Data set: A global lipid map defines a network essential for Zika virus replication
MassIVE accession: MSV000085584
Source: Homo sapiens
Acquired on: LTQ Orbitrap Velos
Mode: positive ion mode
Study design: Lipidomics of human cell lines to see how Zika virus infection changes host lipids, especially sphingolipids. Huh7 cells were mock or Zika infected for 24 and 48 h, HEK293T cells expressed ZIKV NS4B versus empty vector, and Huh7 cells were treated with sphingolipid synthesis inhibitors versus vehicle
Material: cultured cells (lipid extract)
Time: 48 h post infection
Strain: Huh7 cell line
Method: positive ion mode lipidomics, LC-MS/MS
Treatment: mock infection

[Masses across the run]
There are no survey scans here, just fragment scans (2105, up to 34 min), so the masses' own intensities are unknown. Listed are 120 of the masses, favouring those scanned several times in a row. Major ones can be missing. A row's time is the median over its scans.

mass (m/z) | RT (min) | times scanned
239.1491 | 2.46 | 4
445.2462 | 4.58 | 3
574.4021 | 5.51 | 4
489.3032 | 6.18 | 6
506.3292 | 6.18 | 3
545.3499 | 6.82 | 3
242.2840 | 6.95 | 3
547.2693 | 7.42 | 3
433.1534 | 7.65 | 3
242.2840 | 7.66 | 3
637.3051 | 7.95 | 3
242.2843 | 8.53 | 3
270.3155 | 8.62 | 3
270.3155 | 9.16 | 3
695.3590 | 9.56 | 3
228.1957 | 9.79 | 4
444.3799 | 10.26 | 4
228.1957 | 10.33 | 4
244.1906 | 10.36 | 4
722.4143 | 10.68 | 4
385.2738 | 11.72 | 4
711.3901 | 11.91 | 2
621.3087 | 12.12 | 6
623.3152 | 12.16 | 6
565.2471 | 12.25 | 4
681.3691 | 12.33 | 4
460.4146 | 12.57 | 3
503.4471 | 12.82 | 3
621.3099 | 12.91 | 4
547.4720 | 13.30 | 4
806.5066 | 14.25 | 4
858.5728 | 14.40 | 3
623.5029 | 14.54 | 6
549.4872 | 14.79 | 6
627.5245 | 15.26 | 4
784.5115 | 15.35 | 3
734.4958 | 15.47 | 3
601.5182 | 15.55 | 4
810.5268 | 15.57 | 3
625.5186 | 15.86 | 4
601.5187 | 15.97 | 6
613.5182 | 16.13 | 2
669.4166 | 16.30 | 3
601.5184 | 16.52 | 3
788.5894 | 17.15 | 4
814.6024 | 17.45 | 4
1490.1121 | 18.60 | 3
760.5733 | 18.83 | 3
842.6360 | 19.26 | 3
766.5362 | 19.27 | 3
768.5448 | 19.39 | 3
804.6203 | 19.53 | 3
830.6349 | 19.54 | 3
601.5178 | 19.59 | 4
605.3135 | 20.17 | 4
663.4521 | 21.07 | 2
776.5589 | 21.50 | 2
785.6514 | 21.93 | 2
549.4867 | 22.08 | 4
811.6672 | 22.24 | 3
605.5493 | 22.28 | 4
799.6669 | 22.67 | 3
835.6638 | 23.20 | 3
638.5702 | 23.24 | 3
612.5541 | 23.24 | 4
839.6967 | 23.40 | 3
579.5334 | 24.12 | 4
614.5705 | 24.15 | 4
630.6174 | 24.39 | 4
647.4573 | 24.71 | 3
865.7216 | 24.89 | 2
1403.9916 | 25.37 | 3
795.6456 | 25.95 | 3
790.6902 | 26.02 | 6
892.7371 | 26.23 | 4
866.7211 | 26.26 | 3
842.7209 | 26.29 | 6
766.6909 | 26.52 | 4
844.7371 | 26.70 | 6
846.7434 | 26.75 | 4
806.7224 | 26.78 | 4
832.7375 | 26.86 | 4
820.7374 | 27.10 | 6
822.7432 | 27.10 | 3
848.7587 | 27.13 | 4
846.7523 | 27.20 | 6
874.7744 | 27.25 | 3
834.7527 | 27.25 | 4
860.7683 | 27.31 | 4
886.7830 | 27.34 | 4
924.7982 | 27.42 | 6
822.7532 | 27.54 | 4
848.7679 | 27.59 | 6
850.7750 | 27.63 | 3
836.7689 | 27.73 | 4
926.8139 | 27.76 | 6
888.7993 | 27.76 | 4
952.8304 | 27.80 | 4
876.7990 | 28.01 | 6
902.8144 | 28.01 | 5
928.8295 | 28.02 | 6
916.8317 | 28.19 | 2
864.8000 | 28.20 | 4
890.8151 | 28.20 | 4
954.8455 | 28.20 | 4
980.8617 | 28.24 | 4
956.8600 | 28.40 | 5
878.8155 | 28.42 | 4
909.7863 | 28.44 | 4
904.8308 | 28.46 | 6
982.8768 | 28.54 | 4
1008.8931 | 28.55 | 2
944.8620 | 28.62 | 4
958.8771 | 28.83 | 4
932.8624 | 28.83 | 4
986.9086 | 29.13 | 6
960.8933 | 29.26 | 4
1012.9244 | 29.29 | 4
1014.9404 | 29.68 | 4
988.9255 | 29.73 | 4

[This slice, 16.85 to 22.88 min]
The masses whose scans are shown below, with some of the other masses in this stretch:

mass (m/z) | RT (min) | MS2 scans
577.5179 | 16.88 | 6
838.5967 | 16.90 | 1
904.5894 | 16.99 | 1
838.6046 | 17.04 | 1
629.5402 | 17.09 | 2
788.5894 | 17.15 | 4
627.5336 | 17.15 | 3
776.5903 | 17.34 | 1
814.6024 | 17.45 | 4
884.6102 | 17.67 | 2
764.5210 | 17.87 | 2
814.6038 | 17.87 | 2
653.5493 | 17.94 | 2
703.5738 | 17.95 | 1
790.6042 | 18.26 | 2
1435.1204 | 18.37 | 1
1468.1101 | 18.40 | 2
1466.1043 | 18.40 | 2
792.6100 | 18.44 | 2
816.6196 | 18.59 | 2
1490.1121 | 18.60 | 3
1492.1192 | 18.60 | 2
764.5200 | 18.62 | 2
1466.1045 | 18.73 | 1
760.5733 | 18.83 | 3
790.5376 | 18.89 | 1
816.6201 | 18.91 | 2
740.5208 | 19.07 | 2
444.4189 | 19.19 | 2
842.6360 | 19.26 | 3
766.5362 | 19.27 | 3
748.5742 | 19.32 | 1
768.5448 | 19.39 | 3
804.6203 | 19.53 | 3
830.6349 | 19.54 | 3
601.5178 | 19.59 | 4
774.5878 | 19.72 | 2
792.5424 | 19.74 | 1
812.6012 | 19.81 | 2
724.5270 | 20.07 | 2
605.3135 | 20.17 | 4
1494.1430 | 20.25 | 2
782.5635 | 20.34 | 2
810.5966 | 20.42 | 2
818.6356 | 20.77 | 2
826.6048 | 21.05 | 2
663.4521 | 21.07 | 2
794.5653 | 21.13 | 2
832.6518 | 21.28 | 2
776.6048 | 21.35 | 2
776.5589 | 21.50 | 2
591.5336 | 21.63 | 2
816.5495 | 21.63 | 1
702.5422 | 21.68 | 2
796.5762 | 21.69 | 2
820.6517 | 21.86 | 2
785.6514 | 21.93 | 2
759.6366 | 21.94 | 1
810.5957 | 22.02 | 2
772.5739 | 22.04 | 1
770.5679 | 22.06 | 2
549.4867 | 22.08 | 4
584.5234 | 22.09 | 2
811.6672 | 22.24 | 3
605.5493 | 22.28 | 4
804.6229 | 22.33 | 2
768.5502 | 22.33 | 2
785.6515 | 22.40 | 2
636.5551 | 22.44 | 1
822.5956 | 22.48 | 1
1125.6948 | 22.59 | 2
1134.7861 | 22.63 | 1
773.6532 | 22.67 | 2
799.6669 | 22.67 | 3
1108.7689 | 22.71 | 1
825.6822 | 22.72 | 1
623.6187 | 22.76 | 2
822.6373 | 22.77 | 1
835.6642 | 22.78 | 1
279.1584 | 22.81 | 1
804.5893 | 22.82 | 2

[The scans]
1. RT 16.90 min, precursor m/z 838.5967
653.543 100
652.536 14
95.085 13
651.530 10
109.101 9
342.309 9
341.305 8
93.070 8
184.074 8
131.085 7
Low-mass fragments fit 131.085 C10H11+, 109.101 C8H13+, 95.085 C7H11+, 93.070 C7H9+. No confident formula. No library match.

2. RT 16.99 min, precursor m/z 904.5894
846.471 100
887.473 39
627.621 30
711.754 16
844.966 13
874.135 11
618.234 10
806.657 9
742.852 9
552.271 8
Ion formula probably C47H87NO13P+. This scan alone may not settle the call. Some main peaks are unassigned, so the spectrum may be mixed.

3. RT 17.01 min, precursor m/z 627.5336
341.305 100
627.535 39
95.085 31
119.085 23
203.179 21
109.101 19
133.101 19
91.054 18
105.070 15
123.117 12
Ion formula probably C41H71O4+.
Fragment ions: 627.535: C41H71O4+ precursor | 341.305: C21H41O3+ | 203.179: C15H23+ | 133.101: C10H13+ | 123.117: C9H15+ | 119.085: C9H11+ | 109.101: C8H13+ | 105.070: C8H9+ | 95.085: C7H11+ | 91.054: C7H7+

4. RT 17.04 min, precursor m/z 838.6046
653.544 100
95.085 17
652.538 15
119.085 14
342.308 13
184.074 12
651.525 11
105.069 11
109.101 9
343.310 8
Low-mass fragments fit 119.085 C9H11+, 109.101 C8H13+, 105.069 C8H9+, 95.085 C7H11+. No confident formula. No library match.

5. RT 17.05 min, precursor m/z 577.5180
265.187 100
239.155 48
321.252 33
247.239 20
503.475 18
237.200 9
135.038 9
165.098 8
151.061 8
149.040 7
Ion formula C37H69O4+; adduct and structure open. This scan alone may not settle the call.

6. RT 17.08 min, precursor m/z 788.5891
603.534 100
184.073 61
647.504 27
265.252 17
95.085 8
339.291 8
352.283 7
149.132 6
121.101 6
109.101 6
Low-mass fragments fit 149.132 C11H17+, 121.101 C9H13+, 109.101 C8H13+, 95.085 C7H11+. No confident formula. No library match.

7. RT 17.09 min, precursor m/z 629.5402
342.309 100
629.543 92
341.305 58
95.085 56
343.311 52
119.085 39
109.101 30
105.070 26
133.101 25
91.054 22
Ion formula probably C41H71O4+. The selected precursor is its M+2 isotope peak.

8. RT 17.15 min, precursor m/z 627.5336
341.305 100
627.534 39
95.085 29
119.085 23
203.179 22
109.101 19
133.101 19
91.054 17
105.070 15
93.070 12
Ion formula probably C41H71O4+.
Fragment ions: 627.534: C41H71O4+ precursor | 341.305: C21H41O3+ | 203.179: C15H23+ | 133.101: C10H13+ | 119.085: C9H11+ | 109.101: C8H13+ | 105.070: C8H9+ | 95.085: C7H11+ | 93.070: C7H9+ | 91.054: C7H7+

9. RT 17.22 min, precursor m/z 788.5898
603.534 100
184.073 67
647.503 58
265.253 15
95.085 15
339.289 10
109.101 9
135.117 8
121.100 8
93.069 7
Low-mass fragments fit 135.117 C10H15+, 121.100 C9H13+, 109.101 C8H13+, 95.085 C7H11+, 93.069 C7H9+. No confident formula. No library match.

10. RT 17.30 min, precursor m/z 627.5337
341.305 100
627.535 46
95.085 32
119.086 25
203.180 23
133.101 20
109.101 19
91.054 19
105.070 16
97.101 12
Ion formula probably C41H71O4+.
Fragment ions: 627.535: C41H71O4+ precursor | 341.305: C21H41O3+ | 203.180: C15H23+ | 133.101: C10H13+ | 119.086: C9H11+ | 109.101: C8H13+ | 105.070: C8H9+ | 97.101: C7H13+ | 95.085: C7H11+ | 91.054: C7H7+

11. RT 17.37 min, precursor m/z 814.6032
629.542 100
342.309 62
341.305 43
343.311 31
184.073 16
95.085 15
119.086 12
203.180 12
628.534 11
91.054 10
Low-mass fragments fit 119.086 C9H11+, 95.085 C7H11+, 91.054 C7H7+. No confident formula. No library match.

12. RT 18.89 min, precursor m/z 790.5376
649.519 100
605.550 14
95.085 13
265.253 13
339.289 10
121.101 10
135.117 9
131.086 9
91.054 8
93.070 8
Ion formula C45H77NO8P+; adduct and structure open. Likely class: Glycerophospholipids.
Fragment ions: 649.519: C43H69O4+ | 605.550: C39H73O4+ | 339.289: C21H39O3+ | 265.253: C18H33O+ | 135.117: C10H15+ | 131.086: C10H11+ | 121.101: C9H13+ | 95.085: C7H11+ | 93.070: C7H9+ | 91.054: C7H7+

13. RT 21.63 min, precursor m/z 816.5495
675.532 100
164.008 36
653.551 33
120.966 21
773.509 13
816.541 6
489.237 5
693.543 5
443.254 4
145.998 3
Lipid PE 40:5 (C45H80NO8P, [M+Na]+); chains and positions are not fixed.
Fragment ions: 773.509: C43H75NaO8P+ | 489.237: C25H39NaO6P+ | 164.008: C2H8NNaO4P+

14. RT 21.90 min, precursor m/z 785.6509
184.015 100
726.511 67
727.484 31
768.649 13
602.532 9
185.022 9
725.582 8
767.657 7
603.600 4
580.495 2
Ion formula probably C45H90N2O6P+.
Fragment ions: 725.582: C43H82O6P+ | 184.015: C7H7NO3P+

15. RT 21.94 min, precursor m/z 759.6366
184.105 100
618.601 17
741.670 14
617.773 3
Ion formula C43H88N2O6P+; adduct and structure open. This scan alone may not settle the call. Some main peaks are unassigned, so the spectrum may be mixed.

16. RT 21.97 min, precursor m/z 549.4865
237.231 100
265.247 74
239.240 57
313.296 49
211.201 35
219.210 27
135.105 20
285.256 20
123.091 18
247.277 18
Ion formula C35H65O4+; adduct and structure open. This scan alone may not settle the call. Some main peaks are unassigned, so the spectrum may be mixed.

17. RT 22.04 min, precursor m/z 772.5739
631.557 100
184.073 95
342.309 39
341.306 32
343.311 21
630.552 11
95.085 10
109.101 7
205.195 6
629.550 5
Ion formula probably C43H81NO8P+. The selected precursor is its M+2 isotope peak.

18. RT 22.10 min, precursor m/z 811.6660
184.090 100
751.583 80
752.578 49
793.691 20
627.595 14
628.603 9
Ion formula probably C47H92N2O6P+. This scan alone may not settle the call.

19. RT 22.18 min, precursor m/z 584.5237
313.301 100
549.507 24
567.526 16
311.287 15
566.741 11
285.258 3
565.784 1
Ion formula probably C35H70NO5+. This scan alone may not settle the call. Some main peaks are unassigned, so the spectrum may be mixed.

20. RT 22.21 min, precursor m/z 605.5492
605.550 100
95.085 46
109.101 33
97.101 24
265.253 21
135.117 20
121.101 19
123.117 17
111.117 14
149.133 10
Ion formula C39H73O4+; adduct and structure open. Likely class: Glycerolipids.
Fragment ions: 605.550: C39H73O4+ precursor | 265.253: C18H33O+ | 149.133: C11H17+ | 135.117: C10H15+ | 123.117: C9H15+ | 121.101: C9H13+ | 111.117: C8H15+ | 109.101: C8H13+ | 97.101: C7H13+ | 95.085: C7H11+

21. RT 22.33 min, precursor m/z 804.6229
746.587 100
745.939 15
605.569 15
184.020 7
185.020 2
Ion formula probably C46H88NNaO6P+. This ion alone may not settle the call.

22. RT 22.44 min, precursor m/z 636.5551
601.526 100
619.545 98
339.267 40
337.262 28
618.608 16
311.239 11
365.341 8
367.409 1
Ion formula probably C39H74NO5+.

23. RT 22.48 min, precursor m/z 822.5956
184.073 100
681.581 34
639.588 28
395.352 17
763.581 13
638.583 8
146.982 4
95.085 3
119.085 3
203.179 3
Ion formula C47H85NO8P+; adduct and structure open. Likely class: Glycerophospholipids.
Fragment ions: 681.581: C45H77O4+ | 395.352: C25H47O3+ | 184.073: C5H15NO4P+

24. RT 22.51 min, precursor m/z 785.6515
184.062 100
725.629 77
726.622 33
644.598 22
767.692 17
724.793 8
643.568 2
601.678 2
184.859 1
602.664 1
Probably SM 40:2;O2, C45H89N2O6P, as [M+H]+.
Fragment ions: 725.629: C43H86N2O4P+ | 644.598: C42H78NO3+ | 184.062: C11H8N2O+•

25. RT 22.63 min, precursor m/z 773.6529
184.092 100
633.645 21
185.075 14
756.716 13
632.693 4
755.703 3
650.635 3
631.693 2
Ion formula probably C44H90N2O6P+. This scan alone may not settle the call. Some main peaks are unassigned, so the spectrum may be mixed.

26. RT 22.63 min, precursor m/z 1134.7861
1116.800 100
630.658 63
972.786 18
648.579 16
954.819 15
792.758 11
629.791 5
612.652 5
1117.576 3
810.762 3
Ion formula probably C60H112NO18+. This scan alone may not settle the call.

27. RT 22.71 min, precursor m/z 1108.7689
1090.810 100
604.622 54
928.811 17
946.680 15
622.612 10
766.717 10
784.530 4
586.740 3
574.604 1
Ion formula probably C58H110NO18+. This scan alone may not settle the call. Some main peaks are unassigned, so the spectrum may be mixed.

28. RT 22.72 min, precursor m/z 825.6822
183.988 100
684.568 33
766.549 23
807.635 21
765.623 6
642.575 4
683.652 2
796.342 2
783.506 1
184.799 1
Ion formula probably C48H94N2O6P+. This scan alone may not settle the call.

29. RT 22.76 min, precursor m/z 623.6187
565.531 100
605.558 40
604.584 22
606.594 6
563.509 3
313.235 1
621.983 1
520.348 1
Likely inorganic or metal-containing ion.

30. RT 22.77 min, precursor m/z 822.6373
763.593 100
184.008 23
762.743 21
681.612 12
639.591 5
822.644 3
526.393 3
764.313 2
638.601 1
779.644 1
Ion formula probably C48H89NO7P+.

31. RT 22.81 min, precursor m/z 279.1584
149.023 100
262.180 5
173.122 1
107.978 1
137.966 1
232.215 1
C16H23O4+; most likely C16H22O4 as [M+H]+. No structure assigned. Likely class: Benzene and substituted derivatives.
Chance of each structure for C16H22O4 [M+H]+: 0.29 Diisobutyl phthalate, CC(C)COC(=O)c1ccccc1C(=O)OCC(C)C | 0.08 Dibutyl phthalate, CCCCOC(=O)c1ccccc1C(=O)OCCCC | 0.07 Octyl hydrogen phthalate, CCCCCCCCOC(=O)c1ccccc1C(=O)O | 0.56 other
Fragment ions: 149.023: C8H5O3+

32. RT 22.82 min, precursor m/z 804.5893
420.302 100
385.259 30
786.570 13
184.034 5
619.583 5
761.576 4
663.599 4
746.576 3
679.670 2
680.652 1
Ion formula C47H83NO7P+; adduct and structure open. Likely class: Glycerophospholipids. This scan alone may not settle the call.
Fragment ions: 619.583: C44H75O+

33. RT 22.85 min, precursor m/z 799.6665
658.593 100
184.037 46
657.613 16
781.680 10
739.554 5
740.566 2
Ion formula probably C46H92N2O6P+. This scan alone may not settle the call.

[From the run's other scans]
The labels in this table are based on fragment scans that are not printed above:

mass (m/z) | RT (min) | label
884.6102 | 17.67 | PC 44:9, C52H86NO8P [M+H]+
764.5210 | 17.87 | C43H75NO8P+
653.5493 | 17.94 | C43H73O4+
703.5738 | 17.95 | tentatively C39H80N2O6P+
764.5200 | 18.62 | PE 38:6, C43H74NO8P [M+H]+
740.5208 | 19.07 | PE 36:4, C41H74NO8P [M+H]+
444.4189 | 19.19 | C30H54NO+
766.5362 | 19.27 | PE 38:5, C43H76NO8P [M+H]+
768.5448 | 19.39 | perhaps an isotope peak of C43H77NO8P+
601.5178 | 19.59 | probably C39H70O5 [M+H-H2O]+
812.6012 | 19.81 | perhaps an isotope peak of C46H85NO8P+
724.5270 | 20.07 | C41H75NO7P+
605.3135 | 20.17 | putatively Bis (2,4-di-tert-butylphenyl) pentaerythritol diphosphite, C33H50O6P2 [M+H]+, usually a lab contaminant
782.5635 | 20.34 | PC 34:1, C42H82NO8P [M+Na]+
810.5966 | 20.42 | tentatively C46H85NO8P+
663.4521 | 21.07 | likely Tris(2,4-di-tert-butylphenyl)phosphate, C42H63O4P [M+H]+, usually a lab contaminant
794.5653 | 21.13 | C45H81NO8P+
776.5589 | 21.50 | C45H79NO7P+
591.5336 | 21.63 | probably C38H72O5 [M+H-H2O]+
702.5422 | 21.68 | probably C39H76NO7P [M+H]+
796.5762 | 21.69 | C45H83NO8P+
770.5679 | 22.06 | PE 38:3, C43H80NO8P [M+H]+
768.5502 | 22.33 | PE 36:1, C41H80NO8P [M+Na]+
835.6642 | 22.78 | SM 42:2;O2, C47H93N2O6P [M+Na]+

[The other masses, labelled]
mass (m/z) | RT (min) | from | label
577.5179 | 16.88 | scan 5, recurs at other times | probably C37H69O4+ (perhaps background, or a peak's tail)
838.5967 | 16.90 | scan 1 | unlabelled
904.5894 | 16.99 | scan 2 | tentatively C47H87NO13P+ (the spectrum may be mixed)
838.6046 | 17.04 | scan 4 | unlabelled
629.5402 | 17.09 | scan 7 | perhaps an isotope peak of C41H71O4+
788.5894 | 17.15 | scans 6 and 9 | unlabelled
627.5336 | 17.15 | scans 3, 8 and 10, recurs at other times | tentatively C41H71O4+ (perhaps background, or a peak's tail)
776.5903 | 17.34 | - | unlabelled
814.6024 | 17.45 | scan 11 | unlabelled
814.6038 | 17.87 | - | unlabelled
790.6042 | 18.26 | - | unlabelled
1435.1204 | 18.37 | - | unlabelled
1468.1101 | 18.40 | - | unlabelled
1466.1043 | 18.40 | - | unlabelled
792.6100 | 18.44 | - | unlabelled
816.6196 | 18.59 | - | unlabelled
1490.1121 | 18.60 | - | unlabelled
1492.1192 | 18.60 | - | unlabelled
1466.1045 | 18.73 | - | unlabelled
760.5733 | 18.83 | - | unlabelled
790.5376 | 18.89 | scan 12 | C45H77NO8P+
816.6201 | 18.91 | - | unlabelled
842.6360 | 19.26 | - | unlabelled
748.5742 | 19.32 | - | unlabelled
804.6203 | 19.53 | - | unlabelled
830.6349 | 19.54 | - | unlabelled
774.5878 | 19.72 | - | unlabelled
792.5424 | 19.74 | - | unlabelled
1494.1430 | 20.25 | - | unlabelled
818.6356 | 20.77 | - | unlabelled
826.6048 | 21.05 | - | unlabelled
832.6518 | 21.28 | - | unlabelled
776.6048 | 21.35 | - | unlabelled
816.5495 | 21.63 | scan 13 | PE 40:5, C45H80NO8P [M+Na]+
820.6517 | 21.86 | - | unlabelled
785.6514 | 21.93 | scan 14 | tentatively C45H90N2O6P+
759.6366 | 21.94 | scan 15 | probably C43H88N2O6P+ (the spectrum may be mixed)
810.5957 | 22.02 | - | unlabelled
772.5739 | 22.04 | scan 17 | perhaps an isotope peak of C43H81NO8P+
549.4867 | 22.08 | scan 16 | probably C35H65O4+ (the spectrum may be mixed)
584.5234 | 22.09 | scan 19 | tentatively C35H70NO5+ (the spectrum may be mixed)
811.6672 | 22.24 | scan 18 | tentatively C47H92N2O6P+
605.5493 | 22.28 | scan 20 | C39H73O4+
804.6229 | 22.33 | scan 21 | tentatively C46H88NNaO6P+
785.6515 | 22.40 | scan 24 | likely SM 40:2;O2, C45H89N2O6P [M+H]+
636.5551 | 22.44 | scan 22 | tentatively C39H74NO5+
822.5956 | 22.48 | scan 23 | C47H85NO8P+
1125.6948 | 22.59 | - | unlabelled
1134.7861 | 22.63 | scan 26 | tentatively C60H112NO18+
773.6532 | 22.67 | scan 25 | tentatively C44H90N2O6P+ (the spectrum may be mixed)
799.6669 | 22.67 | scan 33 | tentatively C46H92N2O6P+
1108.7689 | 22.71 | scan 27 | tentatively C58H110NO18+ (the spectrum may be mixed)
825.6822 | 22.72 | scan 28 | tentatively C48H94N2O6P+
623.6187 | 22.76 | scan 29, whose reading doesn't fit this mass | unlabelled
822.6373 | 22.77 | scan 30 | tentatively C48H89NO7P+
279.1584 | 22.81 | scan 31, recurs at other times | probably C16H22O4 [M+H]+ (perhaps background, or a peak's tail)
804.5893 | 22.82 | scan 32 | probably C47H83NO7P+